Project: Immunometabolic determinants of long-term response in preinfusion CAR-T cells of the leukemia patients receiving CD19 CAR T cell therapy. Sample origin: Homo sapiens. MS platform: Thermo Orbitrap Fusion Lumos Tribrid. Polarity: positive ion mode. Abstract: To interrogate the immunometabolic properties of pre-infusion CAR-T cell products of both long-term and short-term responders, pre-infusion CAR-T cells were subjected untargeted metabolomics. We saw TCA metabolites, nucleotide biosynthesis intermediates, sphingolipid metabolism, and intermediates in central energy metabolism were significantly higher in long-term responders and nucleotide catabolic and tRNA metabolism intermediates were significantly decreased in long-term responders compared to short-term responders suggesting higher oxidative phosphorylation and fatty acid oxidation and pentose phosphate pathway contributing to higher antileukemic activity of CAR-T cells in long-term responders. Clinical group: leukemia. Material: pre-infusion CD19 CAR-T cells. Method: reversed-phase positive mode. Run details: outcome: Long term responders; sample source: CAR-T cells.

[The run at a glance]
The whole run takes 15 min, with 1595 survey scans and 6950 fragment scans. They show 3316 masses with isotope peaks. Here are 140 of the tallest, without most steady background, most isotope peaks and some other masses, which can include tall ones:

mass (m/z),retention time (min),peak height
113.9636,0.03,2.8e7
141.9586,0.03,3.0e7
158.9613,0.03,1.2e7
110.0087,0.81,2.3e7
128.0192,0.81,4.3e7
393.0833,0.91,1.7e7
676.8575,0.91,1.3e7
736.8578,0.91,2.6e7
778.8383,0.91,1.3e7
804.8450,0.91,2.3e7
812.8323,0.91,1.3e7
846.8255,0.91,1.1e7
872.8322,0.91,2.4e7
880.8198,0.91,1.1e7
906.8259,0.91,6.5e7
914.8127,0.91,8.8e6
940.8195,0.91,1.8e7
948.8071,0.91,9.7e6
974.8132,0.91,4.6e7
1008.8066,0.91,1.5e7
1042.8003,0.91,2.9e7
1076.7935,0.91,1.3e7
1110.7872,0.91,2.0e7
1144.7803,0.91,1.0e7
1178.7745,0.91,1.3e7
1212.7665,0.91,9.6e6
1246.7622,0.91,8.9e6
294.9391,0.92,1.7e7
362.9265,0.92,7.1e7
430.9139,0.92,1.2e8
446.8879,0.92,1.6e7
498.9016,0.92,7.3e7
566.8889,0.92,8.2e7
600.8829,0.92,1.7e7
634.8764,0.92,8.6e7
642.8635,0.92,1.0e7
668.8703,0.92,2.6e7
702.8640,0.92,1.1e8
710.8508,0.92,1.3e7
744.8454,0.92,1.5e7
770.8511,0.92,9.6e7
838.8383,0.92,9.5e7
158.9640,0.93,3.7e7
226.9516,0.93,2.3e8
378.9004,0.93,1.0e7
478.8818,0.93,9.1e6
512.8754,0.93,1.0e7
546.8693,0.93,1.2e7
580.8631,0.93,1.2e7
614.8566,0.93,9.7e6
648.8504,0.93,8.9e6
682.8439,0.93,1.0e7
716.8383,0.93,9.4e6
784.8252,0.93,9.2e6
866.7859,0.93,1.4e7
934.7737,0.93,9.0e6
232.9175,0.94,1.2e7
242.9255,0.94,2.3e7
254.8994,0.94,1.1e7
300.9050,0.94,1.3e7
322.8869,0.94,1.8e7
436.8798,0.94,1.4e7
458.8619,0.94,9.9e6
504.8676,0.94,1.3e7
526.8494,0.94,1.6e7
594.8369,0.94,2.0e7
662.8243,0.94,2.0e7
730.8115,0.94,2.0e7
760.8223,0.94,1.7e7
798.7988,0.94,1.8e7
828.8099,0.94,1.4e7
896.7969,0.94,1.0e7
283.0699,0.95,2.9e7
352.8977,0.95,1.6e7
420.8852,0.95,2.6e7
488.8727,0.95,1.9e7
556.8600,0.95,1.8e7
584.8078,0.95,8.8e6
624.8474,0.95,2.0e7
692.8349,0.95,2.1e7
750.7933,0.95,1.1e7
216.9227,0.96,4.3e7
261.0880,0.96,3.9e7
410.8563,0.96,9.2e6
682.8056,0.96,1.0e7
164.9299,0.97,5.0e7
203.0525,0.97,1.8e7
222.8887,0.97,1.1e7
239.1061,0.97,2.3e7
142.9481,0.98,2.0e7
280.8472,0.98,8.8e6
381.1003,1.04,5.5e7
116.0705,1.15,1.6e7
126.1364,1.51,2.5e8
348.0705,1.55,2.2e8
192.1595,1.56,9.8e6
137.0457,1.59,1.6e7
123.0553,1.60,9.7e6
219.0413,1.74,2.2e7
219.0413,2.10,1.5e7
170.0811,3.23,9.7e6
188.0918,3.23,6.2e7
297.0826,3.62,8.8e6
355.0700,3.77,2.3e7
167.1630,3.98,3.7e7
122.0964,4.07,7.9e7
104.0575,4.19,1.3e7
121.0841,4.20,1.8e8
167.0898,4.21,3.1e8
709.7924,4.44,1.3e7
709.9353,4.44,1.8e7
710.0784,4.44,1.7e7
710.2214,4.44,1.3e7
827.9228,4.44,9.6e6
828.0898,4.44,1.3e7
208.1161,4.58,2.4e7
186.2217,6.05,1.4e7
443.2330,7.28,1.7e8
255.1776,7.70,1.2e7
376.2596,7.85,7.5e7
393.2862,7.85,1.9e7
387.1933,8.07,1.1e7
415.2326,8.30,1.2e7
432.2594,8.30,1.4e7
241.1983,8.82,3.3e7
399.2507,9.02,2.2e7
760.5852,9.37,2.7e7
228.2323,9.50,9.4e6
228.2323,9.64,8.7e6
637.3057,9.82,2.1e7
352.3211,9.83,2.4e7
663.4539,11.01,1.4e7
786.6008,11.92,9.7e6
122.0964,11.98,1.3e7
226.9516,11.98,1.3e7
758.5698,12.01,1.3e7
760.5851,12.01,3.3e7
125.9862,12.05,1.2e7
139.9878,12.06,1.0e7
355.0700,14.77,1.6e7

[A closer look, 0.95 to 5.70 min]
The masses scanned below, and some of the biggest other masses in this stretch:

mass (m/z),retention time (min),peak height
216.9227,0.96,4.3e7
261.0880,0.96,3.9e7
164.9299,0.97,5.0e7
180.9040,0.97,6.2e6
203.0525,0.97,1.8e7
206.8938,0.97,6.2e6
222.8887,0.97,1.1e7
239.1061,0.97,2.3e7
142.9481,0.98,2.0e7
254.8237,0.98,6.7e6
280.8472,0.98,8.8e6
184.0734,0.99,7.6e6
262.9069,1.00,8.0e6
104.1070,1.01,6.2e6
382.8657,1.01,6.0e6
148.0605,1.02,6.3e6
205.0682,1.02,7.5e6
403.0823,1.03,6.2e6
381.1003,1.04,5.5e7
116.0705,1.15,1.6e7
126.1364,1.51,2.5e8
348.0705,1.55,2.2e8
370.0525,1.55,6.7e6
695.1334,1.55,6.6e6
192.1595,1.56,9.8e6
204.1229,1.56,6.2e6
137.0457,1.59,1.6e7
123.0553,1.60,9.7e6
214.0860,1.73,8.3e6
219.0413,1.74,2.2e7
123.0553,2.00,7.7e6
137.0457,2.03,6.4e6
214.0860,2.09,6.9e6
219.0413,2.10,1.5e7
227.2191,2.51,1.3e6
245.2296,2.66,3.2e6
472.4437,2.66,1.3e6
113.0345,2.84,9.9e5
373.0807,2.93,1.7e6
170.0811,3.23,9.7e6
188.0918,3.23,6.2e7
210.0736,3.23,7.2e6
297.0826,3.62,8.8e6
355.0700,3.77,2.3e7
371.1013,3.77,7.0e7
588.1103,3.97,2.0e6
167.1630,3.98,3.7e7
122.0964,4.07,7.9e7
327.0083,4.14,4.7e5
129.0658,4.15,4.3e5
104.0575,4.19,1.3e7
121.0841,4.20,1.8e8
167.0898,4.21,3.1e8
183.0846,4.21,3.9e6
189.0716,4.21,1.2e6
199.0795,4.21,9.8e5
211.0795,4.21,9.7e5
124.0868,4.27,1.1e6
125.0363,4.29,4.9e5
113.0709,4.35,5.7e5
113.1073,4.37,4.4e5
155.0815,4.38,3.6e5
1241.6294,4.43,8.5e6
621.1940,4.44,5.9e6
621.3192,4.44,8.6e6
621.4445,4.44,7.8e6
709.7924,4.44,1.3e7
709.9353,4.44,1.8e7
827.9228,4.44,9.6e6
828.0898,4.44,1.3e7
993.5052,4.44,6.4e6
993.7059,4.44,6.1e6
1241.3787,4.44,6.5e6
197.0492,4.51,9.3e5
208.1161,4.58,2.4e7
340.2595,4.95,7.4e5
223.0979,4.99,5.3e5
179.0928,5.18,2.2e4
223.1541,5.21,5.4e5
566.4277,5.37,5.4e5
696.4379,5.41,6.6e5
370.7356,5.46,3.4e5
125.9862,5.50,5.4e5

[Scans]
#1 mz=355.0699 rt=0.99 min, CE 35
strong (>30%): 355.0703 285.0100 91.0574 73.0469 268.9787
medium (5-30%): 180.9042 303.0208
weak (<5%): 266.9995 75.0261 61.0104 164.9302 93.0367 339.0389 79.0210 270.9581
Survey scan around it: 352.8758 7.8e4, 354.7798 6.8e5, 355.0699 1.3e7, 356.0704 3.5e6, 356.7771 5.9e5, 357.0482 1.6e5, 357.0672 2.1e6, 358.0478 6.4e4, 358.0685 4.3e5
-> Likely siloxane background ion. (p = 0.95)

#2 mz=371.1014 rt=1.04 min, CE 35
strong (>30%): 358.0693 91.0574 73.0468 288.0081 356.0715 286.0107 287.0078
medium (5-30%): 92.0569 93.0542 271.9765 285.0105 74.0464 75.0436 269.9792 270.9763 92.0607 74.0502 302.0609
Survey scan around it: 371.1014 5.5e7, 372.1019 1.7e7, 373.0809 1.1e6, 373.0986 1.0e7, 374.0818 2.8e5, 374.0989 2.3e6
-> Likely metal adduct ion. (p = 0.50)

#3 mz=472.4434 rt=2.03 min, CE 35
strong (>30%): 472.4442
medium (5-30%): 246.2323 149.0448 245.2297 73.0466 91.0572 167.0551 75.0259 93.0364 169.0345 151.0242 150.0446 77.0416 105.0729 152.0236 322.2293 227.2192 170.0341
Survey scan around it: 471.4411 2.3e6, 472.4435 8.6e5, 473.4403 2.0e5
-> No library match. No formula scored well. Low-mass fragments fit 149.0448 C5H9O5+.

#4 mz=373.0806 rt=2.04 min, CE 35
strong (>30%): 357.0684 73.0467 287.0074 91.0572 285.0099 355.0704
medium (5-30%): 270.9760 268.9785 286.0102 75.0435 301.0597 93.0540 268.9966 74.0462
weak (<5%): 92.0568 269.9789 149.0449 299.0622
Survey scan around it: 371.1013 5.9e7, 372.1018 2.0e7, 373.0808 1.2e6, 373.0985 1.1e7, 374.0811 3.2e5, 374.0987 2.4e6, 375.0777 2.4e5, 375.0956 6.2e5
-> Likely siloxane background ion. (p = 0.95) The spectrum may be mixed.

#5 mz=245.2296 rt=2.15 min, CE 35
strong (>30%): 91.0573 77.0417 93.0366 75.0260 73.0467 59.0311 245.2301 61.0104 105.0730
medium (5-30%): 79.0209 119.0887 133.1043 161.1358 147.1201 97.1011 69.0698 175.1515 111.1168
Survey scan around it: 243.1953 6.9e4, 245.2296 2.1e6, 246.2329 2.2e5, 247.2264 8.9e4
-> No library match. No formula scored well.

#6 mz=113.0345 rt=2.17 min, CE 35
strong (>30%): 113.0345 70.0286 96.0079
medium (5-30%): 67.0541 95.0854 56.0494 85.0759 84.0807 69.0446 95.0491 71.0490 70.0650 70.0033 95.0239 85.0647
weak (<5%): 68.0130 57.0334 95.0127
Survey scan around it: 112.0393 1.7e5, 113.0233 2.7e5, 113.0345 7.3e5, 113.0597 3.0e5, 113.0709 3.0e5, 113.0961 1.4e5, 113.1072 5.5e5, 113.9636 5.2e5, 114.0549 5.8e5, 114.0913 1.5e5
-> [M+H]+ of C4H4N2O2; best candidate, uncertain: Uracil, O=c1cc[nH]c(=O)[nH]1. The spectrum may be mixed.

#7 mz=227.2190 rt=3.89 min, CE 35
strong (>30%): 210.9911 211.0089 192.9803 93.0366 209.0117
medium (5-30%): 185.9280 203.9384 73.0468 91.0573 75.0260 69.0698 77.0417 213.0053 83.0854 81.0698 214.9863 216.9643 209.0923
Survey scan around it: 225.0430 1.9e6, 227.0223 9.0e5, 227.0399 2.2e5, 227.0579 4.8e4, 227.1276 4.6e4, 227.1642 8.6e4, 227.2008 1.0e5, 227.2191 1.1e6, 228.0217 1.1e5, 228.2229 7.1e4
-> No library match. No formula scored well. The spectrum may be mixed.

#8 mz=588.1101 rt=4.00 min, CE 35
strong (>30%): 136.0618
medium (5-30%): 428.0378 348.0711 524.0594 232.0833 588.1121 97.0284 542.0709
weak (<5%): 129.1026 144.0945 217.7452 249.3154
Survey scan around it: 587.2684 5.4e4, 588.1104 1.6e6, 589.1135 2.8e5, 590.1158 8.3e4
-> [M+H]+ of C17H27N5O14P2; probably CCOC1OC(COP(=O)(O)OP(=O)(O)OCC2OC(n3cnc4c(N)ncnc43)C(O)C2O)C(O)C1O or a near isomer. (p = 0.70).
Peak assignments:
m/z 97.0284 C5H5O2+
m/z 136.0618 C5H6N5+
m/z 232.0833 C10H10N5O2+
m/z 588.1121 C17H28N5O14P2+ (precursor)

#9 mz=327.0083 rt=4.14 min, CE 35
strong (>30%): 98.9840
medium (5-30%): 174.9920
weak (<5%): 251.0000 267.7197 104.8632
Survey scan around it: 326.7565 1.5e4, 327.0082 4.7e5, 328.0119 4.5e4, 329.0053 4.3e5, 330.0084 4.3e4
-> Tentative composition C9H19Cl3O4P+. (p = 0.80).
Ranked candidates for C9H18Cl3O4P [M+H]+:
19% Tris(2-chloropropyl) phosphate, CC(Cl)COP(=O)(OCC(C)Cl)OCC(C)Cl
17% Tris(1-chloro-2-propyl)phosphate, CC(CCl)OP(=O)(OC(C)CCl)OC(C)CCl
6% bis(1-chloropropan-2-yl) 2-chloropropyl phosphate, CC(Cl)COP(=O)(OC(C)CCl)OC(C)CCl
4% 1-chloropropan-2-yl bis(2-chloropropyl) phosphate, CC(Cl)COP(=O)(OCC(C)Cl)OC(C)CCl
4% Tris(3-chloropropyl) phosphate, O=P(OCCCCl)(OCCCCl)OCCCCl
50% something else

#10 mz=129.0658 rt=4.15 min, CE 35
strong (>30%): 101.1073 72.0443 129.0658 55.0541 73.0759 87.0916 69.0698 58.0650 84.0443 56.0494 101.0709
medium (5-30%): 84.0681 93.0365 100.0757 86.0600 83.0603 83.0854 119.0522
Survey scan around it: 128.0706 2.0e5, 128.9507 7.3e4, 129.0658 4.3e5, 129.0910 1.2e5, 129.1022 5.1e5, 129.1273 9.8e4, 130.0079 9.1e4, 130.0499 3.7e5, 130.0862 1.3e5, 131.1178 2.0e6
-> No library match. No formula scored well. Precursor loses CO to 101.0709, CH3NO to 84.0443. Low-mass fragments fit 101.0709 C4H9N2O+, 86.0600 C4H8NO+, 84.0443 C4H6NO+, 83.0603 C4H7N2+, 73.0759 C3H9N2+, 72.0443 C3H6NO+, 58.0650 C3H8N+, 56.0494 C3H6N+, 55.0541 C4H7+. Often a marker: 84.0443 (glutamate or glutamine fragment); isomers are possible. The spectrum may be mixed.

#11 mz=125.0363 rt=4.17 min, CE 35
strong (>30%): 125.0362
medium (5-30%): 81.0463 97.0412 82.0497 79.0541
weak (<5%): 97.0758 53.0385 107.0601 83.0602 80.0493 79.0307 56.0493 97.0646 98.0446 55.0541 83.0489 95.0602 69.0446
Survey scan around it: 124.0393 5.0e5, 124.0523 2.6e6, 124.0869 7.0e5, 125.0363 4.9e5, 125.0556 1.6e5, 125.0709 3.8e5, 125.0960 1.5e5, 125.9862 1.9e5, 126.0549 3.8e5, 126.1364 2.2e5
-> Tentative composition C8H6Na+. Another ion of the same compound would help confirm this. The spectrum may be mixed.

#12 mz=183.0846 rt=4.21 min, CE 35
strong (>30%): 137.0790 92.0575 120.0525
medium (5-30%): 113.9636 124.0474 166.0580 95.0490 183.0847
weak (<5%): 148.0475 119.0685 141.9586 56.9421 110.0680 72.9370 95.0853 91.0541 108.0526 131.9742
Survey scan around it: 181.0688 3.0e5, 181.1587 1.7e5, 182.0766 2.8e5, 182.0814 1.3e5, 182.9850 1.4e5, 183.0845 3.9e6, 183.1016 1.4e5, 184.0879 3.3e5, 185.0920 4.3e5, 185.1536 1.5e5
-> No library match. No formula scored well. Precursor loses CH2O2 to 137.0790. Low-mass fragments fit 95.0490 C6H7O+.

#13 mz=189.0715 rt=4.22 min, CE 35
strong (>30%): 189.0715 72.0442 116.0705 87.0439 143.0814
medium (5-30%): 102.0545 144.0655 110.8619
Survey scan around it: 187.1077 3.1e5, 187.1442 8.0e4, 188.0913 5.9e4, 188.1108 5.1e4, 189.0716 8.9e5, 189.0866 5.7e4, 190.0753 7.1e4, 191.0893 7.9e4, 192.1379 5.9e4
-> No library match. No formula scored well.

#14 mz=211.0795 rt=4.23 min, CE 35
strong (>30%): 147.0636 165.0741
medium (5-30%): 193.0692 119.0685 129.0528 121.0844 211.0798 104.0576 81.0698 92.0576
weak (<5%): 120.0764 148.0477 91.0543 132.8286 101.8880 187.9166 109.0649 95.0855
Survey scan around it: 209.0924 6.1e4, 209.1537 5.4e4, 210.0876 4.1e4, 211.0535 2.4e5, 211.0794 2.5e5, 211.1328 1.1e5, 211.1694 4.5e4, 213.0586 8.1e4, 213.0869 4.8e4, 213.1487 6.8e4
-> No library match. No formula scored well. Precursor loses CH2O2 to 165.0741, CH2O2 + H2O to 147.0636. Low-mass fragments fit 81.0698 C6H9+. The spectrum may be mixed.

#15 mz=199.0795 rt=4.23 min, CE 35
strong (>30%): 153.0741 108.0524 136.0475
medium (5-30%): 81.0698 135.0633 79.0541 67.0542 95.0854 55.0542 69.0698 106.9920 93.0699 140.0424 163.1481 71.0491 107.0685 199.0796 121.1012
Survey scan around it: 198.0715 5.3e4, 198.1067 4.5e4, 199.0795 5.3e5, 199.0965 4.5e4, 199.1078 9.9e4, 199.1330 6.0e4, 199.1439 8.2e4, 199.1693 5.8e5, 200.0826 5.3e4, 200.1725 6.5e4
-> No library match. No formula scored well. Precursor loses CH2O2 to 153.0741. Low-mass fragments fit 121.1012 C9H13+, 95.0854 C7H11+, 93.0699 C7H9+, 81.0698 C6H9+, 79.0541 C6H7+, 71.0491 C4H7O+, 69.0698 C5H9+, 67.0542 C5H7+, 55.0542 C4H7+. The spectrum may be mixed.

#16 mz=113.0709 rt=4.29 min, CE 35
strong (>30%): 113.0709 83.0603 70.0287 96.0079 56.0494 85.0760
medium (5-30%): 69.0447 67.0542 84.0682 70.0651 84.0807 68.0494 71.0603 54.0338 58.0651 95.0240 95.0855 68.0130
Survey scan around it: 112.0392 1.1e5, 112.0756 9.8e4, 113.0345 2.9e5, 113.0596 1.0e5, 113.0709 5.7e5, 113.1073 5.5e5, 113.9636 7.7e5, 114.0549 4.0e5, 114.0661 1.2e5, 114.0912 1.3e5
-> Likely formula C5H8N2O ([M+H]+, ion C5H9N2O+). (p = 0.75) The spectrum may be mixed.
Peak assignments:
m/z 54.0338 C3H4N+ (C2H5NO lost)
m/z 56.0494 C3H6N+ (C2H3NO lost)
m/z 58.0651 C3H8N+ (C2HNO lost)
m/z 68.0130 C3H2NO+ (C2H7N lost)
m/z 68.0494 C4H6N+ (CH3NO lost)
m/z 69.0447 C3H5N2+ (C2H4O lost)
m/z 70.0287 C3H4NO+ (C2H5N lost)
m/z 70.0651 C4H8N+ (HNCO lost)
m/z 71.0603 C3H7N2+ (C2H2O lost)
m/z 83.0603 C4H7N2+ (CH2O lost)
m/z 85.0760 C4H9N2+ (CO lost)
m/z 113.0709 C5H9N2O+ (precursor)
Ranked candidates for C5H8N2O [M+H]+:
5% C1CNC(C2CO2)=N1 (in silico)
4% 3-methyl-2H-imidazole-1-carbaldehyde, CN1C=CN(C=O)C1
4% 2-methyl-1,3-dihydroimidazole-2-carbaldehyde, CC1(C=O)NC=CN1
4% 3-methyl-1,2-dihydroimidazole-2-carbaldehyde, CN1C=CNC1C=O
83% something else

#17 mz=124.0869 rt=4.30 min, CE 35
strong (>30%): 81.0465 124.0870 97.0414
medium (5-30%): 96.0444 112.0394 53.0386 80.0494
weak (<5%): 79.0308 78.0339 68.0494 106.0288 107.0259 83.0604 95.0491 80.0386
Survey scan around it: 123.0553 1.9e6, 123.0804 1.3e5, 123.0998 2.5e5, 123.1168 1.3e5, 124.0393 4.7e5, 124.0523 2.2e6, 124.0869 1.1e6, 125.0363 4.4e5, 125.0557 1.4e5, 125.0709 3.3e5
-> Likely formula C6H9N3 ([M+H]+, ion C6H10N3+). The spectrum may be mixed.

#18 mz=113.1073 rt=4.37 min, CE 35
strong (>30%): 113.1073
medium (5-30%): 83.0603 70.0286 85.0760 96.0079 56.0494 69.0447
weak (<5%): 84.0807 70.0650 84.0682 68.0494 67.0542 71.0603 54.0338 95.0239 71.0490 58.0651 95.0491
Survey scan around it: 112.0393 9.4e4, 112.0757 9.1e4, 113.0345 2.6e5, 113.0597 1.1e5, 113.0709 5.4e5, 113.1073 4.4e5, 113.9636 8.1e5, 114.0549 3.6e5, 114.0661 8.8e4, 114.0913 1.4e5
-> [M+H]+ of C6H12N2; a weak lead is 1,4-Diazabicyclo[2.2.2]octane, C1CN2CCN1CC2 or something close to it. (p = 0.56) The spectrum may be mixed.
Peak assignments:
m/z 54.0338 C3H4N+ (C3H9N lost)
m/z 56.0494 C3H6N+ (C3H7N lost)
m/z 58.0651 C3H8N+ (C3H5N lost)
m/z 67.0542 C5H7+ (CH6N2 lost)
m/z 68.0494 C4H6N+ (C2H7N lost)
m/z 69.0447 C3H5N2+ (C3H8 lost)
m/z 70.0650 C4H8N+ (C2H5N lost)
m/z 71.0603 C3H7N2+ (C3H6 lost)
m/z 83.0603 C4H7N2+ (C2H6 lost)
m/z 84.0807 C5H10N+ (CH3N lost)
m/z 85.0760 C4H9N2+ (C2H4 lost)
m/z 113.1073 C6H13N2+ (precursor)
Ranked candidates for C6H12N2 [M+H]+:
29% 1,4-Diazabicyclo[2.2.2]octane, C1CN2CCN1CC2
71% something else

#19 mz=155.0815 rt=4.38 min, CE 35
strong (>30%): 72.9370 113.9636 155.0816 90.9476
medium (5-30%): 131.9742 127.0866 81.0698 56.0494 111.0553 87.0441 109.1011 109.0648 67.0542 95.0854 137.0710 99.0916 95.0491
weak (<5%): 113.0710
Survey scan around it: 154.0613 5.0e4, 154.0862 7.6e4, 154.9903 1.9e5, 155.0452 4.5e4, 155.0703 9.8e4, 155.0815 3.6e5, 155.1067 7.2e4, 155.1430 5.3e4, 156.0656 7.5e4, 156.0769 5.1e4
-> The ion is C7H11N2O2+. Possibly formed in the source. Much of the strong signal is not assigned to this ion. The spectrum may be mixed.

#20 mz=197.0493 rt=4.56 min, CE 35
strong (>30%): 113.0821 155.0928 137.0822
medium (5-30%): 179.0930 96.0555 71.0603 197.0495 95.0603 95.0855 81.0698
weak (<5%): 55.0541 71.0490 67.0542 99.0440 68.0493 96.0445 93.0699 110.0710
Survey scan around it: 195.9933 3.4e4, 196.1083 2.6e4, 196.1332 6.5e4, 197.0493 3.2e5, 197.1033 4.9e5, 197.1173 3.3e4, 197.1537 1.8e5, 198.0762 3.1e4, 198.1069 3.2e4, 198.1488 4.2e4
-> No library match. No formula scored well. Low-mass fragments fit 137.0822 C6H9N4+, 96.0555 C4H6N3+, 95.0603 C5H7N2+, 81.0698 C6H9+, 71.0603 C3H7N2+. The spectrum may be mixed.

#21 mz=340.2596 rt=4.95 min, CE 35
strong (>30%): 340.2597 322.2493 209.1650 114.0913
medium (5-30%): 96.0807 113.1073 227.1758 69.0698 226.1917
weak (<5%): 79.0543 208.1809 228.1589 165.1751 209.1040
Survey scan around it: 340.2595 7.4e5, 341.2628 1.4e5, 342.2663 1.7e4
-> [M+H]+ of C18H33N3O3; best candidate, uncertain: O=C1CCCCCNC(=O)CCCCCNC(=O)CCCCCN1. (p = 0.62). Class: Lactams.
Peak assignments:
m/z 69.0698 C5H9+
m/z 96.0807 C6H10N+
m/z 113.1073 C6H13N2+
m/z 114.0913 C6H12NO+
m/z 209.1650 C12H21N2O+ (C6H13NO2 lost)
m/z 226.1917 C12H24N3O+ (C6H10O2 lost)
m/z 227.1758 C12H23N2O2+ (C6H11NO lost)
m/z 322.2493 C18H32N3O2+ (H2O lost)
m/z 340.2597 C18H34N3O3+ (precursor)
Ranked candidates for C18H33N3O3 [M+H]+:
62% O=C1CCCCCNC(=O)CCCCCNC(=O)CCCCCN1
38% something else

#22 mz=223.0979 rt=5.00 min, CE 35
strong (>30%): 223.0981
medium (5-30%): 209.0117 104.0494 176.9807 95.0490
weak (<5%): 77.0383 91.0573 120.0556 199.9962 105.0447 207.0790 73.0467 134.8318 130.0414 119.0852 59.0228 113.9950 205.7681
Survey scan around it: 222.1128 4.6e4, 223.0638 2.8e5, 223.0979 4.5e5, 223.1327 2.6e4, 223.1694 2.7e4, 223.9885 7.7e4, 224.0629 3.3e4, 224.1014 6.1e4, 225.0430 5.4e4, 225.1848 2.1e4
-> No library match. No formula scored well. Low-mass fragments fit 119.0852 C9H11+, 105.0447 C6H5N2+, 104.0494 C7H6N+, 95.0490 C6H7O+, 77.0383 C6H5+.

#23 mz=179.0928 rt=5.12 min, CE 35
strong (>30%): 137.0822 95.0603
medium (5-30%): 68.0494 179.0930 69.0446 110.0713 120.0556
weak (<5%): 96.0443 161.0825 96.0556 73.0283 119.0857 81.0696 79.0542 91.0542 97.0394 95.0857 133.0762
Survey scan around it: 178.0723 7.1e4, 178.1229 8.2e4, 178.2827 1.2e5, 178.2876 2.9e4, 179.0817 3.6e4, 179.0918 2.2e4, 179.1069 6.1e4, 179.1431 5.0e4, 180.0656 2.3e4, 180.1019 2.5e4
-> Likely formula C8H10N4O ([M+H]+, ion C8H11N4O+). (p = 0.90) The spectrum may be mixed.
Peak assignments:
m/z 68.0494 C4H6N+ (C4H5N3O lost)
m/z 69.0446 C3H5N2+ (C5H6N2O lost)
m/z 95.0603 C5H7N2+ (C3H4N2O lost)
m/z 96.0443 C5H6NO+ (C3H5N3 lost)
m/z 110.0713 C5H8N3+ (C3H3NO lost)
m/z 120.0556 C6H6N3+ (C2H5NO lost)
m/z 137.0822 C6H9N4+ (C2H2O lost)
m/z 179.0930 C8H11N4O+ (precursor)

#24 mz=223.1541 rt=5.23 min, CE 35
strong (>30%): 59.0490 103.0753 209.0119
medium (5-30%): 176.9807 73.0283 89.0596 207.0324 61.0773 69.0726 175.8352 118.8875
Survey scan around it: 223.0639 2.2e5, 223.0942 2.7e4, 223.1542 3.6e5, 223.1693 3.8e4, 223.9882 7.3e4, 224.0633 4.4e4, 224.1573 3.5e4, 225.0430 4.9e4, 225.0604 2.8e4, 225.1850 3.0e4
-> [M+H]+ of C10H22O5, probably Tetraglyme, COCCOCCOCCOCCOC. (p = 0.80).
Peak assignments:
m/z 59.0490 C3H7O+ (C7H16O4 lost)
m/z 73.0283 C3H5O2+
m/z 89.0596 C4H9O2+ (*COCCOC)
m/z 103.0753 C5H11O2+ (*CCOCCOC)
Ranked candidates for C10H22O5 [M+H]+:
80% Tetraglyme, COCCOCCOCCOCCOC
20% something else

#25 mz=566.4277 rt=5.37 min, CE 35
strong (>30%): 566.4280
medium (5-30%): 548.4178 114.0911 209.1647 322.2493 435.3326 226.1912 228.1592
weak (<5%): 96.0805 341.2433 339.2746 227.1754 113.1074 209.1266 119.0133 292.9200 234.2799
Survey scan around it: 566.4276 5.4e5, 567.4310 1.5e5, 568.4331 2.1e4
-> [M+H]+ of C30H55N5O5; best candidate, uncertain: O=C1CCCCCNC(=O)CCCCCNC(=O)CCCCCNC(=O)CCCCCNC(=O)CCCCCN1. (p = 0.58).
Peak assignments:
m/z 96.0805 C6H10N+
m/z 113.1074 C6H13N2+
m/z 114.0911 C6H12NO+
m/z 209.1647 C12H21N2O+
m/z 226.1912 C12H24N3O+
m/z 227.1754 C12H23N2O2+
m/z 228.1592 C12H22NO3+
m/z 322.2493 C18H32N3O2+
m/z 339.2746 C18H35N4O2+
m/z 341.2433 C18H33N2O4+
m/z 435.3326 C24H43N4O3+ (C6H13NO2 lost)
m/z 548.4178 C30H54N5O4+ (H2O lost)
m/z 566.4280 C30H56N5O5+ (precursor)
Ranked candidates for C30H55N5O5 [M+H]+:
58% O=C1CCCCCNC(=O)CCCCCNC(=O)CCCCCNC(=O)CCCCCNC(=O)CCCCCN1
42% something else

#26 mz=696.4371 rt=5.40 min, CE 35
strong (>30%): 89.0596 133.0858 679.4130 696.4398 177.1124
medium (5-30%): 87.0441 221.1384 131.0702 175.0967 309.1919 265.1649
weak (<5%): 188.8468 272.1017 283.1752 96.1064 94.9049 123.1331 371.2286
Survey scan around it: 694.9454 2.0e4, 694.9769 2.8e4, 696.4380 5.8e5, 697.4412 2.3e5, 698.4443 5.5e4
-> [M+NH4]+ of C30H62O16, probably HO-PEG15-OH, OCCOCCOCCOCCOCCOCCOCCOCCOCCOCCOCCOCCOCCOCCOCCO. (p = 0.74).
Peak assignments:
m/z 87.0441 C4H7O2+
m/z 89.0596 C4H9O2+ (*CCOCCO)
m/z 131.0702 C6H11O3+
m/z 133.0858 C6H13O3+ (*CCOCCOCCO)
m/z 175.0967 C8H15O4+
m/z 177.1124 C8H17O4+ (*CCOCCOCCOCCO)
m/z 221.1384 C10H21O5+ (*CCOCCOCCOCCOCCO)
m/z 265.1649 C12H25O6+ (*CCOCCOCCOCCOCCOCCO)
m/z 283.1752 C12H27O7+ (*OCCOCCOCCOCCOCCOCCO)
m/z 371.2286 C16H35O9+ (*OCCOCCOCCOCCOCCOCCOCCOCCO)
m/z 679.4130 C30H63O16+ (NH3 lost)
m/z 696.4398 C30H66NO16+ (precursor)
Ranked candidates for C30H62O16 [M+NH4]+:
74% HO-PEG15-OH, OCCOCCOCCOCCOCCOCCOCCOCCOCCOCCOCCOCCOCCOCCOCCO
26% something else

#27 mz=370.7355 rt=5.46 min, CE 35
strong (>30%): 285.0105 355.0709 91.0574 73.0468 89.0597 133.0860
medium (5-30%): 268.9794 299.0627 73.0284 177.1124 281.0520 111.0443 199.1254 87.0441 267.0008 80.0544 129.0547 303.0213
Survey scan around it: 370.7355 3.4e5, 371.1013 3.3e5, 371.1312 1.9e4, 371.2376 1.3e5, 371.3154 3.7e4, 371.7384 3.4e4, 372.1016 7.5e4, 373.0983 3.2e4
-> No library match. No formula scored well. Low-mass fragments fit 133.0860 C6H13O3+, 129.0547 C6H9O3+, 111.0443 C6H7O2+, 89.0597 C4H9O2+, 87.0441 C4H7O2+, 73.0284 C3H5O2+. Often a marker: 133.0860 (polyethylene glycol unit), 89.0597 (polyethylene glycol unit); isomers are possible. The spectrum may be mixed.

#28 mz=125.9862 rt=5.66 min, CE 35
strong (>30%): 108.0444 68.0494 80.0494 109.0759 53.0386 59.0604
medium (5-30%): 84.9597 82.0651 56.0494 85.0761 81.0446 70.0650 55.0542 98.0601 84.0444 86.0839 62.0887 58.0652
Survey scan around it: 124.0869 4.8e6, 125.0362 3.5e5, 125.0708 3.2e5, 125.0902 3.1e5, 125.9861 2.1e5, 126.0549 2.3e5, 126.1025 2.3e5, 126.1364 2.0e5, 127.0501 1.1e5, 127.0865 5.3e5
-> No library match. No formula scored well. The spectrum may be mixed.

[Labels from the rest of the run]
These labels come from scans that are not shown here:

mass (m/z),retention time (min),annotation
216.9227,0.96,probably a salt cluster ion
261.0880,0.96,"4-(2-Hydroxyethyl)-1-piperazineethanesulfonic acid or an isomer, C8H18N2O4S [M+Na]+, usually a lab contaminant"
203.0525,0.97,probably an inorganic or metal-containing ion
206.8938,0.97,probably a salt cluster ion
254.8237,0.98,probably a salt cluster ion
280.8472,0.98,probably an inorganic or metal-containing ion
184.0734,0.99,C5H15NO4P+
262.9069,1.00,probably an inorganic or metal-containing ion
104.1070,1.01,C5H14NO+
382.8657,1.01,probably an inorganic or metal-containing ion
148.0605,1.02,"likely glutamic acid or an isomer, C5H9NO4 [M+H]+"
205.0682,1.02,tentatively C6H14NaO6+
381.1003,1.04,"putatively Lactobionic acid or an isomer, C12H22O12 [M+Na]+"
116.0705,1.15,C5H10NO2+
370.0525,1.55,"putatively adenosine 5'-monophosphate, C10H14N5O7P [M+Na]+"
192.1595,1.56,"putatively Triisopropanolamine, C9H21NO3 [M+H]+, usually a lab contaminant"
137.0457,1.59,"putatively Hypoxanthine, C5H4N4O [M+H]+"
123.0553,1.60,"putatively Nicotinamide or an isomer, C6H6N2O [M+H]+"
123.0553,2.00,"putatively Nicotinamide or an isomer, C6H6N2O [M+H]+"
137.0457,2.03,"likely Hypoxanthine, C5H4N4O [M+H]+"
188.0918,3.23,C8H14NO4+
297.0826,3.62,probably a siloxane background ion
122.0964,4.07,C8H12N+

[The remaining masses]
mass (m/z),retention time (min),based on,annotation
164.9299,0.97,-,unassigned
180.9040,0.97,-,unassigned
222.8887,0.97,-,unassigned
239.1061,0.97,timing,"probably [M+H]+ of the molecule that gives 261.0880 (C8H18N2O4S), usually a lab contaminant"
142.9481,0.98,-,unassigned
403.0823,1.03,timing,probably [M+2Na-H]+ of the molecule that gives 381.1003 (putatively Lactobionic acid or an isomer)
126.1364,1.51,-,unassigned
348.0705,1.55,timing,probably [M+H]+ of the molecule that gives 370.0525 (putatively adenosine 5'-monophosphate)
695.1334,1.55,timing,probably [2M+H]+ of the molecule that gives 370.0525 (putatively adenosine 5'-monophosphate)
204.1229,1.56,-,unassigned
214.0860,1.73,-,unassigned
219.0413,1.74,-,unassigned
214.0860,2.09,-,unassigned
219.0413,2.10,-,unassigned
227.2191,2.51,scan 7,unassigned
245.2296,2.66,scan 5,unassigned
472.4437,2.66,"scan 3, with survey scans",probably an isotope peak of 471.4411
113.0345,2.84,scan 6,"tentatively Uracil, C4H4N2O2 [M+H]+ (the spectrum may be mixed)"
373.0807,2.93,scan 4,probably a siloxane background ion
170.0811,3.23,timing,probably [M+H-H2O]+ of the molecule that gives 188.0918 (C8H13NO4)
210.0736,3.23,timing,probably [M+Na]+ of the molecule that gives 188.0918 (C8H13NO4)
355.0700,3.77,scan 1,probably a siloxane background ion
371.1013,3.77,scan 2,probably a metal adduct ion
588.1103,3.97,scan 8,"likely CCOC1OC(COP(=O)(O)OP(=O)(O)OCC2OC(n3cnc4c(N)ncnc43)C(O)C2O)C(O)C1O or an isomer, C17H27N5O14P2 [M+H]+"
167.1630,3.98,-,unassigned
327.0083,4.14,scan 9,tentatively C9H19Cl3O4P+
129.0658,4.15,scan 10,unassigned
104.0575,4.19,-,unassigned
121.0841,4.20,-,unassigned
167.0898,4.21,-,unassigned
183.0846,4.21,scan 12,unassigned
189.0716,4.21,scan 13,unassigned
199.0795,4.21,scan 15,unassigned
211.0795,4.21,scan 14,unassigned
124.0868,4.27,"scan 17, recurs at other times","probably C6H9N3 [M+H]+ (the spectrum may be mixed) (perhaps background, or a peak's tail)"
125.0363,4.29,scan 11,tentatively C8H6Na+ (the spectrum may be mixed)
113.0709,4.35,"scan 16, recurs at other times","probably C5H8N2O [M+H]+ (the spectrum may be mixed) (perhaps background, or a peak's tail)"
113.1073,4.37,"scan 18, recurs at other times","tentatively 1,4-Diazabicyclo[2.2.2]octane or an isomer, C6H12N2 [M+H]+ (the spectrum may be mixed), usually a lab contaminant (perhaps background, or a peak's tail)"
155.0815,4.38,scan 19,probably C7H11N2O2+ (the spectrum may be mixed)
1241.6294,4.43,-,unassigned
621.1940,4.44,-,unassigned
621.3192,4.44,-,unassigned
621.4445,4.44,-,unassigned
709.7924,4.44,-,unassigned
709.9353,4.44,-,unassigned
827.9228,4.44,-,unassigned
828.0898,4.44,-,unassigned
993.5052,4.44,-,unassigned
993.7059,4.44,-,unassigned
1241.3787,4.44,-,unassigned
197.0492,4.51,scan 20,unassigned
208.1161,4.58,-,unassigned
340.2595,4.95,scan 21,"tentatively O=C1CCCCCNC(=O)CCCCCNC(=O)CCCCCN1, C18H33N3O3 [M+H]+, usually a lab contaminant"
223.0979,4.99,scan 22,unassigned
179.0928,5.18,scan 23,probably C8H10N4O [M+H]+ (the spectrum may be mixed)
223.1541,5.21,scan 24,"likely Tetraglyme, C10H22O5 [M+H]+, usually a lab contaminant"
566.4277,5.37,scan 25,"tentatively O=C1CCCCCNC(=O)CCCCCNC(=O)CCCCCNC(=O)CCCCCNC(=O)CCCCCN1, C30H55N5O5 [M+H]+, usually a lab contaminant"
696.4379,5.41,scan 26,"likely HO-PEG15-OH, C30H62O16 [M+NH4]+, usually a lab contaminant"
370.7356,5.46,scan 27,unassigned
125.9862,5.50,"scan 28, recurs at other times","unassigned (perhaps background, or a peak's tail)"

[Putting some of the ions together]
- At 0.96 min, 2 masses probably come from one molecule, 4-(2-Hydroxyethyl)-1-piperazineethanesulfonic acid or an isomer (C8H18N2O4S), usually a lab contaminant: 261.0880 [M+Na]+ and 239.1061 [M+H]+.
- At 1.04 min, 2 masses probably come from one molecule, putatively Lactobionic acid or an isomer (C12H22O12): 381.1003 [M+Na]+ and 403.0823 [M+2Na-H]+.
- At 1.55 min, 3 masses probably come from one molecule, putatively adenosine 5'-monophosphate (C10H14N5O7P): 370.0525 [M+Na]+, 348.0705 [M+H]+ and 695.1334 [2M+H]+.
- At 3.23 min, 3 masses probably come from one molecule, C8H13NO4: 188.0918 [M+H]+, 210.0736 [M+Na]+ and 170.0811 [M+H-H2O]+.